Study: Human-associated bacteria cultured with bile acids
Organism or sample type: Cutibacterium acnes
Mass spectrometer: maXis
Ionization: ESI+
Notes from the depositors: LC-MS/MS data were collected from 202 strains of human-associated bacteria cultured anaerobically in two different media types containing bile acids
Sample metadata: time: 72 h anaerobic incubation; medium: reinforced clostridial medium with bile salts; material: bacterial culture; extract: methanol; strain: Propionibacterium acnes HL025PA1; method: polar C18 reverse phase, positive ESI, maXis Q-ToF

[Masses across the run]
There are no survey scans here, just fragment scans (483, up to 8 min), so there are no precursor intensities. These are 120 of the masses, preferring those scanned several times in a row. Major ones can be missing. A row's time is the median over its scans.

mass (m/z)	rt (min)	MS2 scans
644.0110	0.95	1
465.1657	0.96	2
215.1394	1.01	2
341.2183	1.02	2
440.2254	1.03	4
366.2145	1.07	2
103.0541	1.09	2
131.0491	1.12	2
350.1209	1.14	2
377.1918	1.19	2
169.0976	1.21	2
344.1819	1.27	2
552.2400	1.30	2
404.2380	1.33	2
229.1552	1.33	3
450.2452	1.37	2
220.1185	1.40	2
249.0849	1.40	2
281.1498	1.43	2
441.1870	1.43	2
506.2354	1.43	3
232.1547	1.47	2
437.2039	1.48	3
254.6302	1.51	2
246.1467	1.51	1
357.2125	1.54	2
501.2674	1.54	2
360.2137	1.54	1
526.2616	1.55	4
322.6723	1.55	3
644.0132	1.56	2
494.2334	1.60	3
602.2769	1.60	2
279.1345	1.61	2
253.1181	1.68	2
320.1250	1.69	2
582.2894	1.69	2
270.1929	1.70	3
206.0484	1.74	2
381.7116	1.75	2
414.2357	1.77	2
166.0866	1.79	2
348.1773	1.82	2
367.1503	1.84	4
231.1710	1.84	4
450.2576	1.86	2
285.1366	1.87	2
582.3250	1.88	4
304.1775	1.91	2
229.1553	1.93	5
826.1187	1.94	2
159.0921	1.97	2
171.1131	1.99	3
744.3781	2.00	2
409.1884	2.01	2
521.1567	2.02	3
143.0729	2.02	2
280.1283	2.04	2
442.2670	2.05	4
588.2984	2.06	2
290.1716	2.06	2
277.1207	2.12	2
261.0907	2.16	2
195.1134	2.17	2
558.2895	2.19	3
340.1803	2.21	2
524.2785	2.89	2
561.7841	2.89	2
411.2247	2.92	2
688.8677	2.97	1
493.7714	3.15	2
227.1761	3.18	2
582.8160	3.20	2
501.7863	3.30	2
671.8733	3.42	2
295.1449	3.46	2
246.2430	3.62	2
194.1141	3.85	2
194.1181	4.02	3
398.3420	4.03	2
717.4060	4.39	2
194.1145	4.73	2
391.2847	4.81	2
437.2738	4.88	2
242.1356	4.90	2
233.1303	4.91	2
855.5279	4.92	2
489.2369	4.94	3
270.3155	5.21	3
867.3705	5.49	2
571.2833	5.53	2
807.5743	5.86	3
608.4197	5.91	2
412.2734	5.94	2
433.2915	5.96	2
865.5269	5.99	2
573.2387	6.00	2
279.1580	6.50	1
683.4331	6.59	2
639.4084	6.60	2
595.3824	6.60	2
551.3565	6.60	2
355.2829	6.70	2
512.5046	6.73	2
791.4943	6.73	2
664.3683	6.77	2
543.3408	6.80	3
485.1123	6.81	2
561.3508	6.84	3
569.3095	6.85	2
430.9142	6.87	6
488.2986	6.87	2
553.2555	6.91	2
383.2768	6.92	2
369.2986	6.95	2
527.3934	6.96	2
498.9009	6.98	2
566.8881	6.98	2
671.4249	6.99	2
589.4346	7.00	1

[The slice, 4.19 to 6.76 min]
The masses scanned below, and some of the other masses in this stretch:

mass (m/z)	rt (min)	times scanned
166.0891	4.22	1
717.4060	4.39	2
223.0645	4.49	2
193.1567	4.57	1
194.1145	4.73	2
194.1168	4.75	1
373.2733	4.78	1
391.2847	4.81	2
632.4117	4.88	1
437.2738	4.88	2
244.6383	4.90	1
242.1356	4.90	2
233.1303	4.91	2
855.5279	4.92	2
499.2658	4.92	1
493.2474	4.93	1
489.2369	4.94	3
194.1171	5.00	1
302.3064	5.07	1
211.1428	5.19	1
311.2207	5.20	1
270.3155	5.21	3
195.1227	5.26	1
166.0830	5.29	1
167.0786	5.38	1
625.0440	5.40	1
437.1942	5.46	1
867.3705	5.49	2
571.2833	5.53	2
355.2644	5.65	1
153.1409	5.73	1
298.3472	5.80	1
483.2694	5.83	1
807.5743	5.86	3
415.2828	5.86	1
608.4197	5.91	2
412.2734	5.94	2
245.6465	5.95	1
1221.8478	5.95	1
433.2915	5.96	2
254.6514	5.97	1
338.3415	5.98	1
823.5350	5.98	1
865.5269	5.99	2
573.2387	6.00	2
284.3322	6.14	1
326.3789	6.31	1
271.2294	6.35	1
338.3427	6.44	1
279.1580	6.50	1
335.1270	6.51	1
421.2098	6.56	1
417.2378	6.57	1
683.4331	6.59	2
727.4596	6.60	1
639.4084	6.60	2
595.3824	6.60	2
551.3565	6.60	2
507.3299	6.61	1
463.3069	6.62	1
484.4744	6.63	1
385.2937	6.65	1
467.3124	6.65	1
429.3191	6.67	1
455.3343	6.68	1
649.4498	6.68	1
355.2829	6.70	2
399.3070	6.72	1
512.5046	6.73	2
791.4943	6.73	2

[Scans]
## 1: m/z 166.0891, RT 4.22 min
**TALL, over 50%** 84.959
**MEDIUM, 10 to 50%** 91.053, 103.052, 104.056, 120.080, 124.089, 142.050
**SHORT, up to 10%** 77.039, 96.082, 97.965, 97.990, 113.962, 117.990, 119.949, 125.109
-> Formula: undetermined. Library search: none.

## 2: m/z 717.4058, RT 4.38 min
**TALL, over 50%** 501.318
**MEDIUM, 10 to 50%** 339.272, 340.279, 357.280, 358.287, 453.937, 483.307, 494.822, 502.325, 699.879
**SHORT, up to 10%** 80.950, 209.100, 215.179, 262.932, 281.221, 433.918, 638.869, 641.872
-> Composition C36H61O14+; not identified further. Some main peaks are unassigned, so the spectrum may be mixed.

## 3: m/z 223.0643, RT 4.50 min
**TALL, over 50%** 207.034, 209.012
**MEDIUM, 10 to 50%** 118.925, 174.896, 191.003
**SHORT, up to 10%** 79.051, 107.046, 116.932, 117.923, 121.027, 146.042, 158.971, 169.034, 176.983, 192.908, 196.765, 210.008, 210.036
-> Best ion formula, uncertain: C9H19S3+. A better scan would help confirm this. Some main peaks are unassigned, so the spectrum may be mixed.

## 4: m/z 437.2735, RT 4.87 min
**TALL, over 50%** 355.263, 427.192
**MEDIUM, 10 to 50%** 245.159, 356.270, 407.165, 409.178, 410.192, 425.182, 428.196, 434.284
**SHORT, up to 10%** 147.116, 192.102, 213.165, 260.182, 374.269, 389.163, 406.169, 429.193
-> Best ion formula, uncertain: C25H41O4S+. A better scan would help confirm this. Some main peaks are unassigned, so the spectrum may be mixed.

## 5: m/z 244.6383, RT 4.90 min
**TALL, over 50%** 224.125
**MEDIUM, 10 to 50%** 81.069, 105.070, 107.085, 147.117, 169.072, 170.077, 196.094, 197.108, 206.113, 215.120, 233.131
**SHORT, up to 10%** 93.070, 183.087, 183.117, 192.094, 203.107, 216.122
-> Formula: undetermined. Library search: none.

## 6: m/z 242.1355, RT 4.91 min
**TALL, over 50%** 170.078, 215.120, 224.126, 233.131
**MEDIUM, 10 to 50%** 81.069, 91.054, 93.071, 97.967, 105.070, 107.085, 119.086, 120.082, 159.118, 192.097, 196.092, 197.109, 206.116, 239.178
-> Mass differences fit H2O to 224.126, C2H6O to 196.092. Formula: undetermined. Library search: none.

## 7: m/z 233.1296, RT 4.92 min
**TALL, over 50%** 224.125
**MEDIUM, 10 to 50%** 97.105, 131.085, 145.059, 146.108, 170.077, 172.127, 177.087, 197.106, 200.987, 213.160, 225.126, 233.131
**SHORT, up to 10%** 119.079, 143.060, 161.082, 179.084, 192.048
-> Fragments with one fitting formula: 143.060 C9H7N2+, 131.085 C10H11+. Formula: undetermined. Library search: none.

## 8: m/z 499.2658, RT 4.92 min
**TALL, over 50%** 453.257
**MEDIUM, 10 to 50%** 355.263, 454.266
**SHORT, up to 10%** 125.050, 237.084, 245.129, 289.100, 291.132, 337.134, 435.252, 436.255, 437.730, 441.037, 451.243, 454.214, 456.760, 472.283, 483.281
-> Best ion formula, uncertain: C27H40NaO7+. A better scan would help confirm this.

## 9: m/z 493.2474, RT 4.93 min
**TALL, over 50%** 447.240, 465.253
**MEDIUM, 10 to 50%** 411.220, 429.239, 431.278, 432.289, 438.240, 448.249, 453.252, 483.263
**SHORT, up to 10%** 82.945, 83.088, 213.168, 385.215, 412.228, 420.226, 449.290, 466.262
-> Best ion formula, uncertain: C27H33N4O5+. A better scan would help confirm this.

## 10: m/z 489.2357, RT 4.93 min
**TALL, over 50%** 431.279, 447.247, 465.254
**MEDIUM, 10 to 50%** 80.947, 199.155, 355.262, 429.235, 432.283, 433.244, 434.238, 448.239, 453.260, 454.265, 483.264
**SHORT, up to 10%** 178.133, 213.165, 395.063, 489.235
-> Mass differences fit HCl to 453.260. Formula: undetermined. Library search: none.

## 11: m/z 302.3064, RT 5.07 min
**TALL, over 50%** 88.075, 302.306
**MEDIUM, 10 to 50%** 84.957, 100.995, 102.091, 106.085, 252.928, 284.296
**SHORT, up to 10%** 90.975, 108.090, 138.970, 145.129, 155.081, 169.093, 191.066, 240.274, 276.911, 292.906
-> Likely formula C18H39NO2 ([M+H]+, ion C18H40NO2+).

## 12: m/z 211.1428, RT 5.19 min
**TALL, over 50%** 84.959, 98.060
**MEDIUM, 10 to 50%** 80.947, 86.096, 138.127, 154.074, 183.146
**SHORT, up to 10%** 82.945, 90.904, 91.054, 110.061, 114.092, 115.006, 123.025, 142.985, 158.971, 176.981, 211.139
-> Fragments with one fitting formula: 114.092 C6H12NO+, 91.054 C7H7+, 86.096 C5H12N+. Possible markers: 86.096 (leucine or isoleucine immonium). Formula: undetermined. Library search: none.

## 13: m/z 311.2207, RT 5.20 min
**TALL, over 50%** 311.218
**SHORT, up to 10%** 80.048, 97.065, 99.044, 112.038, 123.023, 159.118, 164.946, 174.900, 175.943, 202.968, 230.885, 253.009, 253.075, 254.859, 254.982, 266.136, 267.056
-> Best ion formula, uncertain: C16H32NaO4+. This ion alone may not settle the call.

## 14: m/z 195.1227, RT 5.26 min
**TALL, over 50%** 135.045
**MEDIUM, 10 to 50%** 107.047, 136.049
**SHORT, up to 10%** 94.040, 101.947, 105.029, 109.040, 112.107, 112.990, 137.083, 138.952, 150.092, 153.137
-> Fragments with one fitting formula: 150.092 C9H12NO+, 109.040 C5H5N2O+. Formula: undetermined. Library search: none.

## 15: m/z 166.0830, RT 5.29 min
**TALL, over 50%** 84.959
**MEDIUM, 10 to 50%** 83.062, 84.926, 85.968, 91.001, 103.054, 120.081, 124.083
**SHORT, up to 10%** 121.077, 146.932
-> Formula: undetermined. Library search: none.

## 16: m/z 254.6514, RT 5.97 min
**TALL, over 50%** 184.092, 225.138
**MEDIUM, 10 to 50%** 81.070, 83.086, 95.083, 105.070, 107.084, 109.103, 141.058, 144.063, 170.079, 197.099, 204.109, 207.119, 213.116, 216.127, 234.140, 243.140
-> Formula: undetermined. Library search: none.

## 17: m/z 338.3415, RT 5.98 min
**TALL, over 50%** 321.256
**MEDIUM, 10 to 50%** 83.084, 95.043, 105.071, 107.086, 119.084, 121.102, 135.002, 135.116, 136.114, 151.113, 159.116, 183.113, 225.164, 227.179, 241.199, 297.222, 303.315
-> Composition C22H44NO+; not identified further. A better scan would help confirm this. Some main peaks are unassigned, so the spectrum may be mixed.

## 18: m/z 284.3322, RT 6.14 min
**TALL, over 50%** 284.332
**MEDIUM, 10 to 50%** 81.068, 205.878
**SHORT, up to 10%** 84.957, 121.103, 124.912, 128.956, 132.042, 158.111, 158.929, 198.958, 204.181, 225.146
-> Best ion formula, uncertain: C19H42N+. A better scan would help confirm this.

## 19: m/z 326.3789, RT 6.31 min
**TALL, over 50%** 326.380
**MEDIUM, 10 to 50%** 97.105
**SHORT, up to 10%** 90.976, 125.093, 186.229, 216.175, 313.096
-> Composition C22H48N+; not identified further. A better scan would help confirm this.

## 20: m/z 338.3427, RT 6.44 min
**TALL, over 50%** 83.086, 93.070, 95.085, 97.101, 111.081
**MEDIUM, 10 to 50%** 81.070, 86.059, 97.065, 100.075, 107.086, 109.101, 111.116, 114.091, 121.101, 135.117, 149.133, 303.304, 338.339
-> Likely formula C22H43NO ([M+H]+, ion C22H44NO+). Class: Fatty Acyls.
Assigned peaks:
338.339 precursor
303.304 C22H39+
149.133 C11H17+
135.117 C10H15+
121.101 C9H13+
114.091 C6H12NO+
111.116 C8H15+
111.081 C7H11O+
109.101 C8H13+
107.086 C8H11+
100.075 C5H10NO+
97.101 C7H13+
97.065 C6H9O+
95.085 C7H11+
93.070 C7H9+
83.086 C6H11+
81.070 C6H9+

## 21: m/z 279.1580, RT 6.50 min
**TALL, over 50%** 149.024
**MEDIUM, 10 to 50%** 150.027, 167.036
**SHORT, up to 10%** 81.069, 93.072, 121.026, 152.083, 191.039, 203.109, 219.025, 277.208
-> Likely formula C16H22O4 ([M+H]+, ion C16H23O4+). Class: Benzene and substituted derivatives.
Assigned peaks:
149.024 C8H5O3+
81.069 C6H9+

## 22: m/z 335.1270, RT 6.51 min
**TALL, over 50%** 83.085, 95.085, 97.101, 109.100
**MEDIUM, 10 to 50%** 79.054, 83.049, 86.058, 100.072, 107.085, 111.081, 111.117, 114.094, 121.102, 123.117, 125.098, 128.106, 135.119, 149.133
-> Fragments with one fitting formula: 149.133 C11H17+, 123.117 C9H15+, 121.102 C9H13+, 111.117 C8H15+, 111.081 C7H11O+, 107.085 C8H11+, 97.101 C7H13+, 95.085 C7H11+, 83.085 C6H11+, 79.054 C6H7+. Formula candidates: C16H20ClN4O2+ 0.23. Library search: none.

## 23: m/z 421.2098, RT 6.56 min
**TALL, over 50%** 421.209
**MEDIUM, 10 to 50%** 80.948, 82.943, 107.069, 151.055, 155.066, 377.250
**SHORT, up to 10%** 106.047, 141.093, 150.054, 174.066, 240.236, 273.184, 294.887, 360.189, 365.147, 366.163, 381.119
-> Best ion formula, uncertain: C23H30N2NaO4+. A better scan would help confirm this.

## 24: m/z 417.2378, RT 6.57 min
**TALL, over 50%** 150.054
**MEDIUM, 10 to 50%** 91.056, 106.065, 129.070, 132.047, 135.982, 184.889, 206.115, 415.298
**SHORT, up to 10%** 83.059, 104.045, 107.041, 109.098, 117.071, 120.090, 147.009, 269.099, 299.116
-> Best ion formula, uncertain: C23H33N2O5+.

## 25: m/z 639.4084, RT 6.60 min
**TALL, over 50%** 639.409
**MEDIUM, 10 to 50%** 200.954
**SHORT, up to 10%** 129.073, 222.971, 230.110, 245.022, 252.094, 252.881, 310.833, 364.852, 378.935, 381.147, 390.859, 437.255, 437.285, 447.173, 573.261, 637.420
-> Best ion formula, uncertain: C33H60NaO10+.

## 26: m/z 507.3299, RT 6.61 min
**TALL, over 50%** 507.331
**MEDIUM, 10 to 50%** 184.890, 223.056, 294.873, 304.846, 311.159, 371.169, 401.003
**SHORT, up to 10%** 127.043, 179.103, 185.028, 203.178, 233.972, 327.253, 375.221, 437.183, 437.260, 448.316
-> Best ion formula, uncertain: C29H47O7+. A better scan would help confirm this.

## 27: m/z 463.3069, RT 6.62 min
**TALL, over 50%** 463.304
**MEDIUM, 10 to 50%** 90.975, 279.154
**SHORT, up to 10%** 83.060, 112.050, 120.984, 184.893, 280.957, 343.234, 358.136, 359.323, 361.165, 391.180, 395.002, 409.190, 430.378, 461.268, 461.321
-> Fragments with one fitting formula: 112.050 C4H6N3O+, 83.060 C4H7N2+. Formula: undetermined. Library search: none.

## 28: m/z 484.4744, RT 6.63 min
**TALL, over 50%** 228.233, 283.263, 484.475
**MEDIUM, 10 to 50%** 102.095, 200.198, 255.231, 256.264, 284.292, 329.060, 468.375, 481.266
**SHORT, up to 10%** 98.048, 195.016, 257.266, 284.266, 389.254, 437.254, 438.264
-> Composition C30H62NO3+; not identified further. A better scan would help confirm this.
Assigned peaks:
484.475 precursor
283.263 C18H35O2+
256.264 C16H34NO+
255.231 C16H31O2+
228.233 C14H30NO+

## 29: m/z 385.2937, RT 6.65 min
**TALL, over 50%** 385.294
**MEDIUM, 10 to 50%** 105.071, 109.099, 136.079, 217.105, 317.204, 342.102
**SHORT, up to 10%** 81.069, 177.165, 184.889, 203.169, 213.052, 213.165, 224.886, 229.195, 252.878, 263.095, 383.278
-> Reads as siloxane background ion. A better scan would help confirm this.

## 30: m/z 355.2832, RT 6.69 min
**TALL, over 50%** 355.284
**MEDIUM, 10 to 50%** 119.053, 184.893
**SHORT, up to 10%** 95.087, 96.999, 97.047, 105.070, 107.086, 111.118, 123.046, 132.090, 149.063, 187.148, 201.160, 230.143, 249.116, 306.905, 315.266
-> Best ion formula, uncertain: C21H39O4+. A better scan would help confirm this.

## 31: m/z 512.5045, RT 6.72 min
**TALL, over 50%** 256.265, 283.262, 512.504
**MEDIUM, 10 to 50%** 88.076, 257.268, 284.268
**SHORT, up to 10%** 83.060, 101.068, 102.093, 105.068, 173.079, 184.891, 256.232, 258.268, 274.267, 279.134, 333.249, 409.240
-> Composition C32H66NO3+; not identified further. A better scan would help confirm this.

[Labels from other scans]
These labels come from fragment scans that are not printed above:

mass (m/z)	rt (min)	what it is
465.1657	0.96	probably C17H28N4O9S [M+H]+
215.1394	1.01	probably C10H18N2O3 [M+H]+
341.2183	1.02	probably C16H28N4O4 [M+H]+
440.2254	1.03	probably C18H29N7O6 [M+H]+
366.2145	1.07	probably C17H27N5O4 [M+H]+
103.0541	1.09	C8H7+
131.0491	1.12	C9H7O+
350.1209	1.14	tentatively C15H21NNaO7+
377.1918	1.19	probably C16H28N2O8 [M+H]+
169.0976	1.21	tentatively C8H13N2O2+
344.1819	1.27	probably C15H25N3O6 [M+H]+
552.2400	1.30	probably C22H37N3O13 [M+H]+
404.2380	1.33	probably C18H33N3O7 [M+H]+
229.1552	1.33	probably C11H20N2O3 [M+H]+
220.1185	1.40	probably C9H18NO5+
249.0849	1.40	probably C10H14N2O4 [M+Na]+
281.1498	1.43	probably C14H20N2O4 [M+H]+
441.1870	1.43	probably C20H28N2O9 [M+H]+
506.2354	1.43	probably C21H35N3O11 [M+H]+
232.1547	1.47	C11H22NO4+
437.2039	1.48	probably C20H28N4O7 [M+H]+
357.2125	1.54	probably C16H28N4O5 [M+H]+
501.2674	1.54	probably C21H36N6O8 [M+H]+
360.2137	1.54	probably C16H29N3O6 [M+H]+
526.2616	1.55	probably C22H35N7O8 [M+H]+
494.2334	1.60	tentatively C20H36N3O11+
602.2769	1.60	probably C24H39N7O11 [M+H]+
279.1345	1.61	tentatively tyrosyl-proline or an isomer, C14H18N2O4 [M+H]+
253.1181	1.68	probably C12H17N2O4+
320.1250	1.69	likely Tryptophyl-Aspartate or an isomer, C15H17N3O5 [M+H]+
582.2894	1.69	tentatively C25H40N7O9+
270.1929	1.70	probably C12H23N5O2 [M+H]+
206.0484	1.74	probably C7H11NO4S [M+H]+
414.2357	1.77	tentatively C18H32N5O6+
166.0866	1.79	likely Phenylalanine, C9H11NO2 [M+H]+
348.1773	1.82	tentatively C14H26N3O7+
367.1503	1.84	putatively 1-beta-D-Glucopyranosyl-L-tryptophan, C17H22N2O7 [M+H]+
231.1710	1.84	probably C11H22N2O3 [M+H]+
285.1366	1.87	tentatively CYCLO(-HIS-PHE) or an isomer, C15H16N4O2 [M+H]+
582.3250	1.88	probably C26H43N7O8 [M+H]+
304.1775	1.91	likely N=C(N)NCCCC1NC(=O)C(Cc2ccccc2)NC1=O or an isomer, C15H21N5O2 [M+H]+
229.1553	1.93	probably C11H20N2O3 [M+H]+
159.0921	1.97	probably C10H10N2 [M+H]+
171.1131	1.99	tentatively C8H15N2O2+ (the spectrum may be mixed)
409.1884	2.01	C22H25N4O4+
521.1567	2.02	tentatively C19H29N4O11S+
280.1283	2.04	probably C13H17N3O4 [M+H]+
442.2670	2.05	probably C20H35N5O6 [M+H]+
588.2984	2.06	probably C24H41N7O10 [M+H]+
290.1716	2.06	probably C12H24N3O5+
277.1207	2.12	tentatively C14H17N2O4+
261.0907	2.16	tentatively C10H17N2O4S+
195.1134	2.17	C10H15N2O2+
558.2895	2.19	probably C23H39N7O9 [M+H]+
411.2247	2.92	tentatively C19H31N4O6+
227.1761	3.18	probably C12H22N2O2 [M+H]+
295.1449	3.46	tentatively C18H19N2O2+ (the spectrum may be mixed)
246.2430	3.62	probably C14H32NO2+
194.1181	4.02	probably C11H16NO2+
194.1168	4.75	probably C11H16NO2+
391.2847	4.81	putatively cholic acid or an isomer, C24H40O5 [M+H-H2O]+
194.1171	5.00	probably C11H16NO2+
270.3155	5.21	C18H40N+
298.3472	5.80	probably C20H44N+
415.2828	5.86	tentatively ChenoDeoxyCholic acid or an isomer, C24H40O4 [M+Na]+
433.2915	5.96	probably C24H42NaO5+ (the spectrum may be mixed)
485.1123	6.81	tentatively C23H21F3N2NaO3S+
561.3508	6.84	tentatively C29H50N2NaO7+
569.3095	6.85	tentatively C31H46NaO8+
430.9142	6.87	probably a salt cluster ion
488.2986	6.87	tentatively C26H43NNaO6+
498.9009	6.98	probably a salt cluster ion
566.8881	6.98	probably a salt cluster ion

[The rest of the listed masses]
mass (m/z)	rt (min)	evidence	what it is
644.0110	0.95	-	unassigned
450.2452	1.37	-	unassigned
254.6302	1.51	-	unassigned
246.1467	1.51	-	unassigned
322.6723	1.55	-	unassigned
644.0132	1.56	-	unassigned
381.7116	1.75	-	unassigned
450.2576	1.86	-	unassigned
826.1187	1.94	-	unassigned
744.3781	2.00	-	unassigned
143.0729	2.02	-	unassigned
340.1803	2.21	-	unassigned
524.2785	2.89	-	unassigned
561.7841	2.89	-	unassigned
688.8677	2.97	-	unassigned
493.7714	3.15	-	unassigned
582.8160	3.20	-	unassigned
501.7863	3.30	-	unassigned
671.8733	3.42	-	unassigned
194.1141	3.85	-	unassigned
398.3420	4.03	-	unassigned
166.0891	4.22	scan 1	unassigned
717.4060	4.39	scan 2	probably C36H61O14+ (the spectrum may be mixed)
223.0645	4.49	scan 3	tentatively C9H19S3+ (the spectrum may be mixed)
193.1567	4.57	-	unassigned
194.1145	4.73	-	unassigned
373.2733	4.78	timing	probably [M+H-2H2O]+ of the molecule that gives 391.2847 (putatively cholic acid or an isomer)
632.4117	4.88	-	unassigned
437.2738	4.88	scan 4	tentatively C25H41O4S+ (the spectrum may be mixed)
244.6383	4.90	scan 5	unassigned
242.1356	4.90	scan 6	unassigned
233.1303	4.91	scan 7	unassigned
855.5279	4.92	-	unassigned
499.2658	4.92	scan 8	tentatively C27H40NaO7+
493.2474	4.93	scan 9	tentatively C27H33N4O5+
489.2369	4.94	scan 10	unassigned
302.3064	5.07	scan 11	probably C18H39NO2 [M+H]+
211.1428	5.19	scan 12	unassigned
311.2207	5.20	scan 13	tentatively C16H32NaO4+
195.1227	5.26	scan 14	unassigned
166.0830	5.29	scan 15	unassigned
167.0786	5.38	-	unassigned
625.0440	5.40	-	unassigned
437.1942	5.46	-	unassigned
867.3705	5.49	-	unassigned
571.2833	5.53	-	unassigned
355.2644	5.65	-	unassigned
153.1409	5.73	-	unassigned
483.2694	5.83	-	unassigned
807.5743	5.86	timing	probably [2M+Na]+ of the molecule that gives 415.2828 (tentatively ChenoDeoxyCholic acid or an isomer)
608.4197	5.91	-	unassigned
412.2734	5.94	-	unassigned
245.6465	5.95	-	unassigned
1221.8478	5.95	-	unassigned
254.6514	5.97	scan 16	unassigned
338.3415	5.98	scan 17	probably C22H44NO+ (the spectrum may be mixed)
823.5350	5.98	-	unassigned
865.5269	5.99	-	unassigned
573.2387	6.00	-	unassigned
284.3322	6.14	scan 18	tentatively C19H42N+
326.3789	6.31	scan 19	probably C22H48N+
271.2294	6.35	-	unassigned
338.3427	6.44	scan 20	probably C22H43NO [M+H]+
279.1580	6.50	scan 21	probably C16H22O4 [M+H]+
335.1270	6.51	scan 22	unassigned
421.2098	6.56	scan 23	tentatively C23H30N2NaO4+
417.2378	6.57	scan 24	tentatively C23H33N2O5+
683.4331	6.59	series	likely a PEG-type polymer or detergent, in a series 44.026 Da apart in neutral mass
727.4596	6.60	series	likely a PEG-type polymer or detergent, in a series 44.026 Da apart in neutral mass
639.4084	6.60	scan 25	tentatively C33H60NaO10+, in a PEG-type series, so probably a contaminant
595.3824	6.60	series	likely a PEG-type polymer or detergent, in a series 44.026 Da apart in neutral mass
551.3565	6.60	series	likely a PEG-type polymer or detergent, in a series 44.026 Da apart in neutral mass
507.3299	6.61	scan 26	tentatively C29H47O7+, in a PEG-type series, so probably a contaminant
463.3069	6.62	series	likely a PEG-type polymer or detergent, in a series 44.026 Da apart in neutral mass
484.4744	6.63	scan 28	probably C30H62NO3+
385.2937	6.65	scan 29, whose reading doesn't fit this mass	unassigned
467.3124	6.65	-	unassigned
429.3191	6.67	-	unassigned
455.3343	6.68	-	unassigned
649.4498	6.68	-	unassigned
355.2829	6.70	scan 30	tentatively C21H39O4+
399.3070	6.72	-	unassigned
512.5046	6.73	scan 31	probably C32H66NO3+
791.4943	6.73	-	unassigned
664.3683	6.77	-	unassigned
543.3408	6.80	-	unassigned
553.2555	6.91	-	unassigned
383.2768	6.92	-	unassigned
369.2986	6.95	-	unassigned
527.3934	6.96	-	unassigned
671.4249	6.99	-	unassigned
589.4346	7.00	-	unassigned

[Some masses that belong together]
- At 4.81 min, 2 masses probably come from one molecule, putatively cholic acid or an isomer (C24H40O5): 391.2847 [M+H-H2O]+ and 373.2733 [M+H-2H2O]+.
- At 5.86 min, 2 masses probably come from one molecule, tentatively ChenoDeoxyCholic acid or an isomer (C24H40O4): 415.2828 [M+Na]+ and 807.5743 [2M+Na]+.